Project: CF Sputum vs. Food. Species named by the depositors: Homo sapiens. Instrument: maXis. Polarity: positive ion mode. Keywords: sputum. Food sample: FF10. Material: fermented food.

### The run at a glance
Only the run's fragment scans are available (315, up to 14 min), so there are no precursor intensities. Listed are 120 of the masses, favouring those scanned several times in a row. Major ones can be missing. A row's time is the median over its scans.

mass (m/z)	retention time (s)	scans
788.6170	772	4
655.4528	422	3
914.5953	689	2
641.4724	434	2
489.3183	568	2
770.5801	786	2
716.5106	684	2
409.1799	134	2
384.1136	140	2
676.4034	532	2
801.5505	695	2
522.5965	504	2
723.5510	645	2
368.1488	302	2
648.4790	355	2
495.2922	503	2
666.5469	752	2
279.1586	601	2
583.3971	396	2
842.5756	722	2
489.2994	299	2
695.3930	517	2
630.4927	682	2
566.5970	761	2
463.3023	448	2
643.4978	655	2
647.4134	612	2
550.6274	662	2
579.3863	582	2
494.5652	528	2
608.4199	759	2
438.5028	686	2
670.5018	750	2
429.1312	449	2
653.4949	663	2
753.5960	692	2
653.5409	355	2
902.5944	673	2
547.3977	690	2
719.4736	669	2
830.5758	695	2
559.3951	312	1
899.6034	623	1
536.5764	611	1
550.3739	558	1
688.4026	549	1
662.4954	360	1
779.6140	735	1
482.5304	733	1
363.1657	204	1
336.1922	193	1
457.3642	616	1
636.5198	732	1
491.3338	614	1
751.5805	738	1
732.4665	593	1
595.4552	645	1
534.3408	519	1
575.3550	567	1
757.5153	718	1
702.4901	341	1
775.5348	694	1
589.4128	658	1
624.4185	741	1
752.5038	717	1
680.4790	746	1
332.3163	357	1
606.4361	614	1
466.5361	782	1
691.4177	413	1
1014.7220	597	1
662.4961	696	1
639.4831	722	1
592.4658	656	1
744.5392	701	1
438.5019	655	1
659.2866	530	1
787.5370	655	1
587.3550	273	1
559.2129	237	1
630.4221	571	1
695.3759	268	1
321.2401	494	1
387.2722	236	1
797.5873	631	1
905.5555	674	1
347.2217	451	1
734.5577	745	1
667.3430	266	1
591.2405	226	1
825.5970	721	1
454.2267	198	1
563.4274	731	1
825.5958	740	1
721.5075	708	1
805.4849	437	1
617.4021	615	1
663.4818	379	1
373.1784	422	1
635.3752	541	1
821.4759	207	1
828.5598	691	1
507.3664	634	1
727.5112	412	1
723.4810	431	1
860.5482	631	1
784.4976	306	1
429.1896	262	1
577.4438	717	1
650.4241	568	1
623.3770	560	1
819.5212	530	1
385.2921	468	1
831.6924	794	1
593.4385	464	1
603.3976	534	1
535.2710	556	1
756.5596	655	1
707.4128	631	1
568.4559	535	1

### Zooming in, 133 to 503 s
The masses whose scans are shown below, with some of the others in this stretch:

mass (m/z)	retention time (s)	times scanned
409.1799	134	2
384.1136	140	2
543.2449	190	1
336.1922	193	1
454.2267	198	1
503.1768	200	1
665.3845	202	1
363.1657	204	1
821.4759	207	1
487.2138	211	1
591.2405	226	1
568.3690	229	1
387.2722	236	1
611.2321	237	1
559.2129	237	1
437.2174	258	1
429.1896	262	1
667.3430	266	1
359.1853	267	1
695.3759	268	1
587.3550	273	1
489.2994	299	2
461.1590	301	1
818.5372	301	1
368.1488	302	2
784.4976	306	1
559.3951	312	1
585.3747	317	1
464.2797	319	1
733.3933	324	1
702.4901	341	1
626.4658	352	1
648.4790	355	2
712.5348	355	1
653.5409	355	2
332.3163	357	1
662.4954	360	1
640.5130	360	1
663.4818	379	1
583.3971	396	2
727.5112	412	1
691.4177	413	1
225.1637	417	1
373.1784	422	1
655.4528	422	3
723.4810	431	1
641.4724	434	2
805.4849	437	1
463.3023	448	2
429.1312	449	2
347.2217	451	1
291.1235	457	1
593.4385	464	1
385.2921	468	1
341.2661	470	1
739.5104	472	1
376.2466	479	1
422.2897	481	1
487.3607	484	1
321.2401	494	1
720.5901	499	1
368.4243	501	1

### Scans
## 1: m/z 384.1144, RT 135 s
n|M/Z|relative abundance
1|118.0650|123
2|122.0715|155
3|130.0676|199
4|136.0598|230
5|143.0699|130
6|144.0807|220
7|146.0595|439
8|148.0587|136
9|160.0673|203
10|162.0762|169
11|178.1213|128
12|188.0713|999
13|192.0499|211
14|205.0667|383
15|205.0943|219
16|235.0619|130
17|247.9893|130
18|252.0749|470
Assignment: Assigned ions: 188.0713 C11H10NO2+, 146.0595 C9H8NO+, 144.0807 C10H10N+, 136.0598 C4H10NO4+. Tentatively S-N6-succinyladenosine, O=C(O)CC(Nc1ncnc2c1ncn2C1OC(CO)C(O)C1O)C(=O)O (C14H17N5O8, [M+H]+). Estimated probability 0.54.
Ranked candidates for C14H17N5O8 [M+H]+:
  S-N6-succinyladenosine, O=C(O)CC(Nc1ncnc2c1ncn2C1OC(CO)C(O)C1O)C(=O)O, p=54%
  something else, p=46%

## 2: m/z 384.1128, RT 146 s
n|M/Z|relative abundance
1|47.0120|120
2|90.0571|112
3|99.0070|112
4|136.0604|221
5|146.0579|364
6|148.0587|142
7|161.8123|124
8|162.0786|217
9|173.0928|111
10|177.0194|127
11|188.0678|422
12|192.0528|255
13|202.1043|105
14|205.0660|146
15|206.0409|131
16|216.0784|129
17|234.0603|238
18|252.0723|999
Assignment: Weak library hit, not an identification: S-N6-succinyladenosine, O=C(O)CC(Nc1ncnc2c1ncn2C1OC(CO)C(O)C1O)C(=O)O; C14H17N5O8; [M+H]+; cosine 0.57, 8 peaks.

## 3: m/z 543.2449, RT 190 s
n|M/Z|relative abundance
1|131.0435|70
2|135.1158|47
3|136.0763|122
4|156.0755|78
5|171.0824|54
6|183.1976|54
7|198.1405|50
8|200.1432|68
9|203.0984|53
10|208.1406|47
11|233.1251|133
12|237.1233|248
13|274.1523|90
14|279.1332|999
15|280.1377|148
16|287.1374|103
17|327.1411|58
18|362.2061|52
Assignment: Assigned product ions: 279.1332 C14H19N2O4+, 237.1233 C12H17N2O3+, 233.1251 C8H17N4O4+, 136.0763 C8H10NO+. Best ion formula, uncertain: C27H35N4O8+. Estimated probability 0.54.

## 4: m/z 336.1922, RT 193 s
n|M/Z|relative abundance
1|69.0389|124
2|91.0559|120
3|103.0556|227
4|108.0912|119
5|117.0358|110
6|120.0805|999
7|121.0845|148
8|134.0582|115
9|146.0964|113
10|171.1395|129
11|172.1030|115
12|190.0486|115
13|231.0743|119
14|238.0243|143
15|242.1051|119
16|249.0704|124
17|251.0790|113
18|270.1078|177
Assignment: Peaks explained: 146.0964 C10H12N+, 120.0805 C8H10N+. Likely formula C17H25N3O4 ([M+H]+, ion C17H26N3O4+).

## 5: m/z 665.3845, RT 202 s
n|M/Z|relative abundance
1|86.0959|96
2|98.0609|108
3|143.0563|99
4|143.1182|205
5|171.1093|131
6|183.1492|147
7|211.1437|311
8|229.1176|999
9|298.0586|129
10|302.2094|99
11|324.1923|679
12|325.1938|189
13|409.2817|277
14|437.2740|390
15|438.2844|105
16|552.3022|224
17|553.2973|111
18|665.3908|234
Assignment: By mass alone: 143.1182 C7H15N2O+, 98.0609 C5H8NO+, 86.0959 C5H12N+.

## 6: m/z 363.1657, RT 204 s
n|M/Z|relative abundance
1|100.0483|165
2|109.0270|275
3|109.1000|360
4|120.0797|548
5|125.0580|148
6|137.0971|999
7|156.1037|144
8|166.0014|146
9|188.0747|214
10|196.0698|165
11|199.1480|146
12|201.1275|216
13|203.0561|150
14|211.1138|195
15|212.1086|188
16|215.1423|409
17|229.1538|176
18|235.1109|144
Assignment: By mass alone: 137.0971 C9H13O+.

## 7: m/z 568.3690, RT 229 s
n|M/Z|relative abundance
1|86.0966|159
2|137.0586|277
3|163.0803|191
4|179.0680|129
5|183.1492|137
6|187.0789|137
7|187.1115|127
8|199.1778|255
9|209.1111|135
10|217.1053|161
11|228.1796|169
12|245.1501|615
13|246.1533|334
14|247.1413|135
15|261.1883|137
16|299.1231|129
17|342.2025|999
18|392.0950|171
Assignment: By mass alone: 86.0966 C5H12N+. Possible markers: 86.0966 (leucine or isoleucine immonium).

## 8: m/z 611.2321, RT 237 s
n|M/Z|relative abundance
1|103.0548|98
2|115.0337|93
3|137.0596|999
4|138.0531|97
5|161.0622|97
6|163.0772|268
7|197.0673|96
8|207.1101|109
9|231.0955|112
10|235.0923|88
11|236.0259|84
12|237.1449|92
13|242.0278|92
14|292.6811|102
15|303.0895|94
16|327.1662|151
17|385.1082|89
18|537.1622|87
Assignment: By mass alone: 103.0548 C8H7+.

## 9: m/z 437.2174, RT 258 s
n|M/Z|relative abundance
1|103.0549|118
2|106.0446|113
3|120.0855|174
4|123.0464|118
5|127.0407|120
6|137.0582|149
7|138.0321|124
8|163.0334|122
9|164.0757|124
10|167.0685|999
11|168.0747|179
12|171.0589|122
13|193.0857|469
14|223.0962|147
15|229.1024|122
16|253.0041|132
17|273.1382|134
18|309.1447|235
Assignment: By mass alone: 103.0549 C8H7+.

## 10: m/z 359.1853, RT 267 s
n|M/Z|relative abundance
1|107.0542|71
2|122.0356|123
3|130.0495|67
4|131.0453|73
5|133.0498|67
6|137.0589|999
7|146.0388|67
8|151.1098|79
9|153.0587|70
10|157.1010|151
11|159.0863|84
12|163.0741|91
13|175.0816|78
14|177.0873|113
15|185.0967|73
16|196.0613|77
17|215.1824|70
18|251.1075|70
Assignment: Fragments: 185.0967 C13H13O+, 157.1010 C12H13+, 137.0589 C8H9O2+. Likely formula C21H26O5 ([M+H]+, ion C21H27O5+). Estimated probability 0.71.
Ranked candidates:
  Octahydrocurcumin, COc1cc(CCC(O)CC(O)CCc2ccc(O)c(OC)c2)ccc1O as [M+H-H2O]+, p=18%
  1,7-bis(4-hydroxy-3-methoxyphenyl)heptan-3-one, COc1cc(CCCCC(=O)CCc2ccc(O)c(OC)c2)ccc1O as [M+H]+, p=5%
  something else, p=77%

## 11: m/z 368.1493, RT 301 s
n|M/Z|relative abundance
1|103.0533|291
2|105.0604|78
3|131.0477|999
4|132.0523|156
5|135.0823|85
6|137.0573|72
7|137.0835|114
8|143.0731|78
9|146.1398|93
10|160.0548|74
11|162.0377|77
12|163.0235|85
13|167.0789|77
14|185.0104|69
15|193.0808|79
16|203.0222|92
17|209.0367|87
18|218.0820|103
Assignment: By mass alone: 146.1398 C5H16N5+.

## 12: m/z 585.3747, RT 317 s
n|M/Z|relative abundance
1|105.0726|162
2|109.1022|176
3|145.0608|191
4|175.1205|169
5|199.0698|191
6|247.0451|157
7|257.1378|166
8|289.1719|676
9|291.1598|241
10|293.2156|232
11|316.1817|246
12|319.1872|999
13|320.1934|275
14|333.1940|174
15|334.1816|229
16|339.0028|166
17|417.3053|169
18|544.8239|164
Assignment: By mass alone: 145.0608 C5H9N2O3+.

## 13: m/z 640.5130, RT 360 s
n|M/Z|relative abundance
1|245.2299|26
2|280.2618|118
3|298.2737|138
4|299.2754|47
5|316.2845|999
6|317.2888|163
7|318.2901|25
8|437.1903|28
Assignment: Assigned ions: 316.2845 C18H38NO3+, 298.2737 C18H36NO2+. Best ion formula, uncertain: C37H70NO7+. Estimated probability 0.66.
Ranked candidates for C37H66O7 [M+NH4]+:
  Bullatacin, CCCCCCCCCCC(O)C1CCC(C2CCC(C(O)CCCCCCCCCCC(O)CC3=CC(C)OC3=O)O2)O1, p=23%
  Squamocin, CCCCCCC(O)CCCC(O)C1CCC(C2CCC(C(O)CCCCCCCCCCCCC3=CC(C)OC3=O)O2)O1, p=3%
  Bullatacinone, CCCCCCCCCCC(O)C1CCC(C2CCC(C(O)CCCCCCCCCCC3CC(CC(C)=O)C(=O)O3)O2)O1, p=3%
  something else, p=71%

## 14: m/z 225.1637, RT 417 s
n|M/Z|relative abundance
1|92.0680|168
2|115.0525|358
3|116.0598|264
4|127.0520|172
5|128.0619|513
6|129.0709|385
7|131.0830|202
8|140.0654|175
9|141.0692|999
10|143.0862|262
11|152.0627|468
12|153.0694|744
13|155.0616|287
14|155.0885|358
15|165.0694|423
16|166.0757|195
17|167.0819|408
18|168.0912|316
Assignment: Fragments: 153.0694 C12H9+, 141.0692 C11H9+. Composition C17H21+; not identified further. Some main peaks are unassigned, so the spectrum may be mixed.

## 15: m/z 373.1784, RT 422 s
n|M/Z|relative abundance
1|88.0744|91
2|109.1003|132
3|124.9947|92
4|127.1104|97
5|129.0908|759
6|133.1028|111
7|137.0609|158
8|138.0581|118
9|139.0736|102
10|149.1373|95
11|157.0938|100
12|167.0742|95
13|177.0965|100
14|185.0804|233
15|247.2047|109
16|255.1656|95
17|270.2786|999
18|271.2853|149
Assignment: Not annotated.

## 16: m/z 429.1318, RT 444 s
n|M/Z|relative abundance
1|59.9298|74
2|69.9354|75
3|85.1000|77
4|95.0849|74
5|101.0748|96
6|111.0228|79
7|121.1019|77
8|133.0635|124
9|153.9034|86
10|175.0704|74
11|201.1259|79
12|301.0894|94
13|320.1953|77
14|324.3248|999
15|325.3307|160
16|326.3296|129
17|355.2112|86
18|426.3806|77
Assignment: By mass alone: 121.1019 C9H13+, 95.0849 C7H11+.

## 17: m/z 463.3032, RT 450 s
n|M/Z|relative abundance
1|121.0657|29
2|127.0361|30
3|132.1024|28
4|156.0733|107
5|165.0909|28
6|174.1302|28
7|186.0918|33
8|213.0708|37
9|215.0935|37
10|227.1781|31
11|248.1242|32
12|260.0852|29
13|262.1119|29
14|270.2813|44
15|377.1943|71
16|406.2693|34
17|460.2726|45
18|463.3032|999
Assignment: Best ion formula, uncertain: C25H44NaO6+. This ion alone may not settle the call.

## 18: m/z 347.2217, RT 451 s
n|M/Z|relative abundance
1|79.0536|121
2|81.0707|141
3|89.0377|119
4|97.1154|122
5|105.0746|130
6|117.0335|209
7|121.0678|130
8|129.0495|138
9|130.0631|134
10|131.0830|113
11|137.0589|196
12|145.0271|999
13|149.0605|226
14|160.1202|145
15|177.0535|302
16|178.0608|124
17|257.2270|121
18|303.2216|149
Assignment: Fragment formulas: 149.0605 C9H9O2+, 117.0335 C8H5O+, 81.0707 C6H9+, 79.0536 C6H7+. Likely formula C21H30O4 ([M+H]+, ion C21H31O4+).

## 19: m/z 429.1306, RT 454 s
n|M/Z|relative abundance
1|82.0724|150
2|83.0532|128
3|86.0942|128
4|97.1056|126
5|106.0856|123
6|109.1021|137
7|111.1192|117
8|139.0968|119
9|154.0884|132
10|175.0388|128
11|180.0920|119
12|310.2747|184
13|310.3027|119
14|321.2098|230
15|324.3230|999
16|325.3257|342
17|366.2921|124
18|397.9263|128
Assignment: By mass alone: 109.1021 C8H13+, 106.0856 C4H12NO2+.

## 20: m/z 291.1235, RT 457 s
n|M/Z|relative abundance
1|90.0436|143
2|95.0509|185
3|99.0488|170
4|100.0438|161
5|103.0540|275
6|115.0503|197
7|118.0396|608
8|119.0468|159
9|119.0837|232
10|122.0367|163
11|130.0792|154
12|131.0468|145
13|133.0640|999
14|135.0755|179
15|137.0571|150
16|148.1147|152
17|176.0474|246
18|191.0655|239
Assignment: By mass alone: 118.0396 C6H4N3+, 115.0503 C4H7N2O2+, 103.0540 C8H7+.

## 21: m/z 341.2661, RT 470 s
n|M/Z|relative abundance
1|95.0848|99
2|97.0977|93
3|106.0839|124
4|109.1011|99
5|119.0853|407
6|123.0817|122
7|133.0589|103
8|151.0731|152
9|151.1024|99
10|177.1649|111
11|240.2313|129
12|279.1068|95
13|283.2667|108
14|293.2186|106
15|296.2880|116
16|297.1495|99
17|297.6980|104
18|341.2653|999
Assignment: By mass alone: 119.0853 C9H11+, 109.1011 C8H13+.

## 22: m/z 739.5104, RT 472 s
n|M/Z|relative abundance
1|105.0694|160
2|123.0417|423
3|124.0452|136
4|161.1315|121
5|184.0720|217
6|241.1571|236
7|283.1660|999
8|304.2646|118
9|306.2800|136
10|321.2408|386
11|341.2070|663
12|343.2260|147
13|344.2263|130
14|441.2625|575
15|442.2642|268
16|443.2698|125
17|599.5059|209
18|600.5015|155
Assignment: By mass alone: 105.0694 C8H9+.

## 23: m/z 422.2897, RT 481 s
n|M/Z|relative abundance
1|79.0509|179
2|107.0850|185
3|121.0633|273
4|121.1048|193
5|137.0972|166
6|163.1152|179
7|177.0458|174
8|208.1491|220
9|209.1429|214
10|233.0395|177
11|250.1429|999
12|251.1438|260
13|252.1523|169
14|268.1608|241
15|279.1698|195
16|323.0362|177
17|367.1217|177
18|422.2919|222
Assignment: Assigned product ions: 137.0972 C9H13O+, 107.0850 C8H11+. Best ion formula, uncertain: C24H40NO5+. Some main peaks are unassigned, so the spectrum may be mixed.

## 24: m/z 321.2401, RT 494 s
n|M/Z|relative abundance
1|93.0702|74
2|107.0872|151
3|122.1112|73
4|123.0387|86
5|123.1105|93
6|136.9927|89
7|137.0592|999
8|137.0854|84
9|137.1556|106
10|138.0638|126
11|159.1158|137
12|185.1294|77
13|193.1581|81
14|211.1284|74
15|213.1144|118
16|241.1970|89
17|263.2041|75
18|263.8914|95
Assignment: By mass alone: 93.0702 C7H9+.

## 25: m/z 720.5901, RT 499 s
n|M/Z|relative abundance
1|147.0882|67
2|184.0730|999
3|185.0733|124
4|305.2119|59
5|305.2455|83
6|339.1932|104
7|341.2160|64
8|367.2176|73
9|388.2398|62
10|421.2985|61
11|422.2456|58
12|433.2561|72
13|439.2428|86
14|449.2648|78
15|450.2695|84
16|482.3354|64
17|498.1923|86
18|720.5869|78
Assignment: Fragments: 339.1932 C15H32O6P+, 305.2119 C19H29O3+, 184.0730 C5H15NO4P+. Level 3: PC O-32:0 | C40H82NO7P | [M+H]+.

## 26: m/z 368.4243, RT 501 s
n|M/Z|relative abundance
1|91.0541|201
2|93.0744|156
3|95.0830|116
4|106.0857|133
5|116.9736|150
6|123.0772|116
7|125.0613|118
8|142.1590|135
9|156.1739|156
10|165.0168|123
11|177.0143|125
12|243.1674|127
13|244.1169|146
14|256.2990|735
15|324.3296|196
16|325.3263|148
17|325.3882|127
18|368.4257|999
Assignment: Assigned ions: 256.2990 C17H38N+, 142.1590 C9H20N+. Likely formula C25H54N ([M]+, ion C25H54N+). Some main peaks are unassigned, so the spectrum may be mixed.

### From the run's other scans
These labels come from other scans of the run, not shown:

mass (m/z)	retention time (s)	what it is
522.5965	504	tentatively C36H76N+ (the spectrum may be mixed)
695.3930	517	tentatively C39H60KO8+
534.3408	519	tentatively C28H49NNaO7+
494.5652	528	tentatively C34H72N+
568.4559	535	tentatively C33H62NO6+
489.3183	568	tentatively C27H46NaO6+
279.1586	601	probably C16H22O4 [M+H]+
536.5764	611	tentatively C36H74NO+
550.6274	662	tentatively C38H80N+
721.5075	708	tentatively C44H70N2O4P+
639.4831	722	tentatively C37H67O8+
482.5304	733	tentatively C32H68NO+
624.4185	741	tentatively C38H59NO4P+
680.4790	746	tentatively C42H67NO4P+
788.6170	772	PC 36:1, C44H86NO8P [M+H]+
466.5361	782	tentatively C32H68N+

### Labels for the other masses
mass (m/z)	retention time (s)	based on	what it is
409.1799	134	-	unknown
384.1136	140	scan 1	tentatively S-N6-succinyladenosine, C14H17N5O8 [M+H]+
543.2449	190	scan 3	tentatively C27H35N4O8+
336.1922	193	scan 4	probably C17H25N3O4 [M+H]+
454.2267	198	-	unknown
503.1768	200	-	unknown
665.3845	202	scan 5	unknown
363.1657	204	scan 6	unknown
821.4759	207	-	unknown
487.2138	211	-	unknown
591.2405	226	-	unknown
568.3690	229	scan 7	unknown
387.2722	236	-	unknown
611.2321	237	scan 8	unknown
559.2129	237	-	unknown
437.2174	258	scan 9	unknown
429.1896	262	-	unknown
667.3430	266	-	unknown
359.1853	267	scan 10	probably C21H26O5 [M+H]+
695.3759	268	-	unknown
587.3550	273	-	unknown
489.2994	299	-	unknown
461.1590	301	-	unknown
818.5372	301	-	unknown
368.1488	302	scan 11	unknown
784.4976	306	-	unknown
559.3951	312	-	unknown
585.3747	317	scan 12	unknown
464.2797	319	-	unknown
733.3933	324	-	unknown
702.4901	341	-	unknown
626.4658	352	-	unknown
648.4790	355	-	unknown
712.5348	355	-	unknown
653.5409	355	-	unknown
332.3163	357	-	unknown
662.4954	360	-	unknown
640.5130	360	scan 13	tentatively C37H70NO7+
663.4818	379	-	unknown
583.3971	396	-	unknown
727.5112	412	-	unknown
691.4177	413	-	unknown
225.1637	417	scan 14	probably C17H21+ (the spectrum may be mixed)
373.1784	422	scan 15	unknown
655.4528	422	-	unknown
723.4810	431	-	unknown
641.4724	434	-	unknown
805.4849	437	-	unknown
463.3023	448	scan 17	tentatively C25H44NaO6+
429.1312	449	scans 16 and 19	unknown
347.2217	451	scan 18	probably C21H30O4 [M+H]+
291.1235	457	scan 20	unknown
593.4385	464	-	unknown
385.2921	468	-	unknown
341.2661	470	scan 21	unknown
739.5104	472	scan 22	unknown
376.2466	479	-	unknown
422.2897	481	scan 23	tentatively C24H40NO5+ (the spectrum may be mixed)
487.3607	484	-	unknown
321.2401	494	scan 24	unknown
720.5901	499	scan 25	PC O-32:0, C40H82NO7P [M+H]+
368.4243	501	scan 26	probably C25H54N [M]+ (the spectrum may be mixed)
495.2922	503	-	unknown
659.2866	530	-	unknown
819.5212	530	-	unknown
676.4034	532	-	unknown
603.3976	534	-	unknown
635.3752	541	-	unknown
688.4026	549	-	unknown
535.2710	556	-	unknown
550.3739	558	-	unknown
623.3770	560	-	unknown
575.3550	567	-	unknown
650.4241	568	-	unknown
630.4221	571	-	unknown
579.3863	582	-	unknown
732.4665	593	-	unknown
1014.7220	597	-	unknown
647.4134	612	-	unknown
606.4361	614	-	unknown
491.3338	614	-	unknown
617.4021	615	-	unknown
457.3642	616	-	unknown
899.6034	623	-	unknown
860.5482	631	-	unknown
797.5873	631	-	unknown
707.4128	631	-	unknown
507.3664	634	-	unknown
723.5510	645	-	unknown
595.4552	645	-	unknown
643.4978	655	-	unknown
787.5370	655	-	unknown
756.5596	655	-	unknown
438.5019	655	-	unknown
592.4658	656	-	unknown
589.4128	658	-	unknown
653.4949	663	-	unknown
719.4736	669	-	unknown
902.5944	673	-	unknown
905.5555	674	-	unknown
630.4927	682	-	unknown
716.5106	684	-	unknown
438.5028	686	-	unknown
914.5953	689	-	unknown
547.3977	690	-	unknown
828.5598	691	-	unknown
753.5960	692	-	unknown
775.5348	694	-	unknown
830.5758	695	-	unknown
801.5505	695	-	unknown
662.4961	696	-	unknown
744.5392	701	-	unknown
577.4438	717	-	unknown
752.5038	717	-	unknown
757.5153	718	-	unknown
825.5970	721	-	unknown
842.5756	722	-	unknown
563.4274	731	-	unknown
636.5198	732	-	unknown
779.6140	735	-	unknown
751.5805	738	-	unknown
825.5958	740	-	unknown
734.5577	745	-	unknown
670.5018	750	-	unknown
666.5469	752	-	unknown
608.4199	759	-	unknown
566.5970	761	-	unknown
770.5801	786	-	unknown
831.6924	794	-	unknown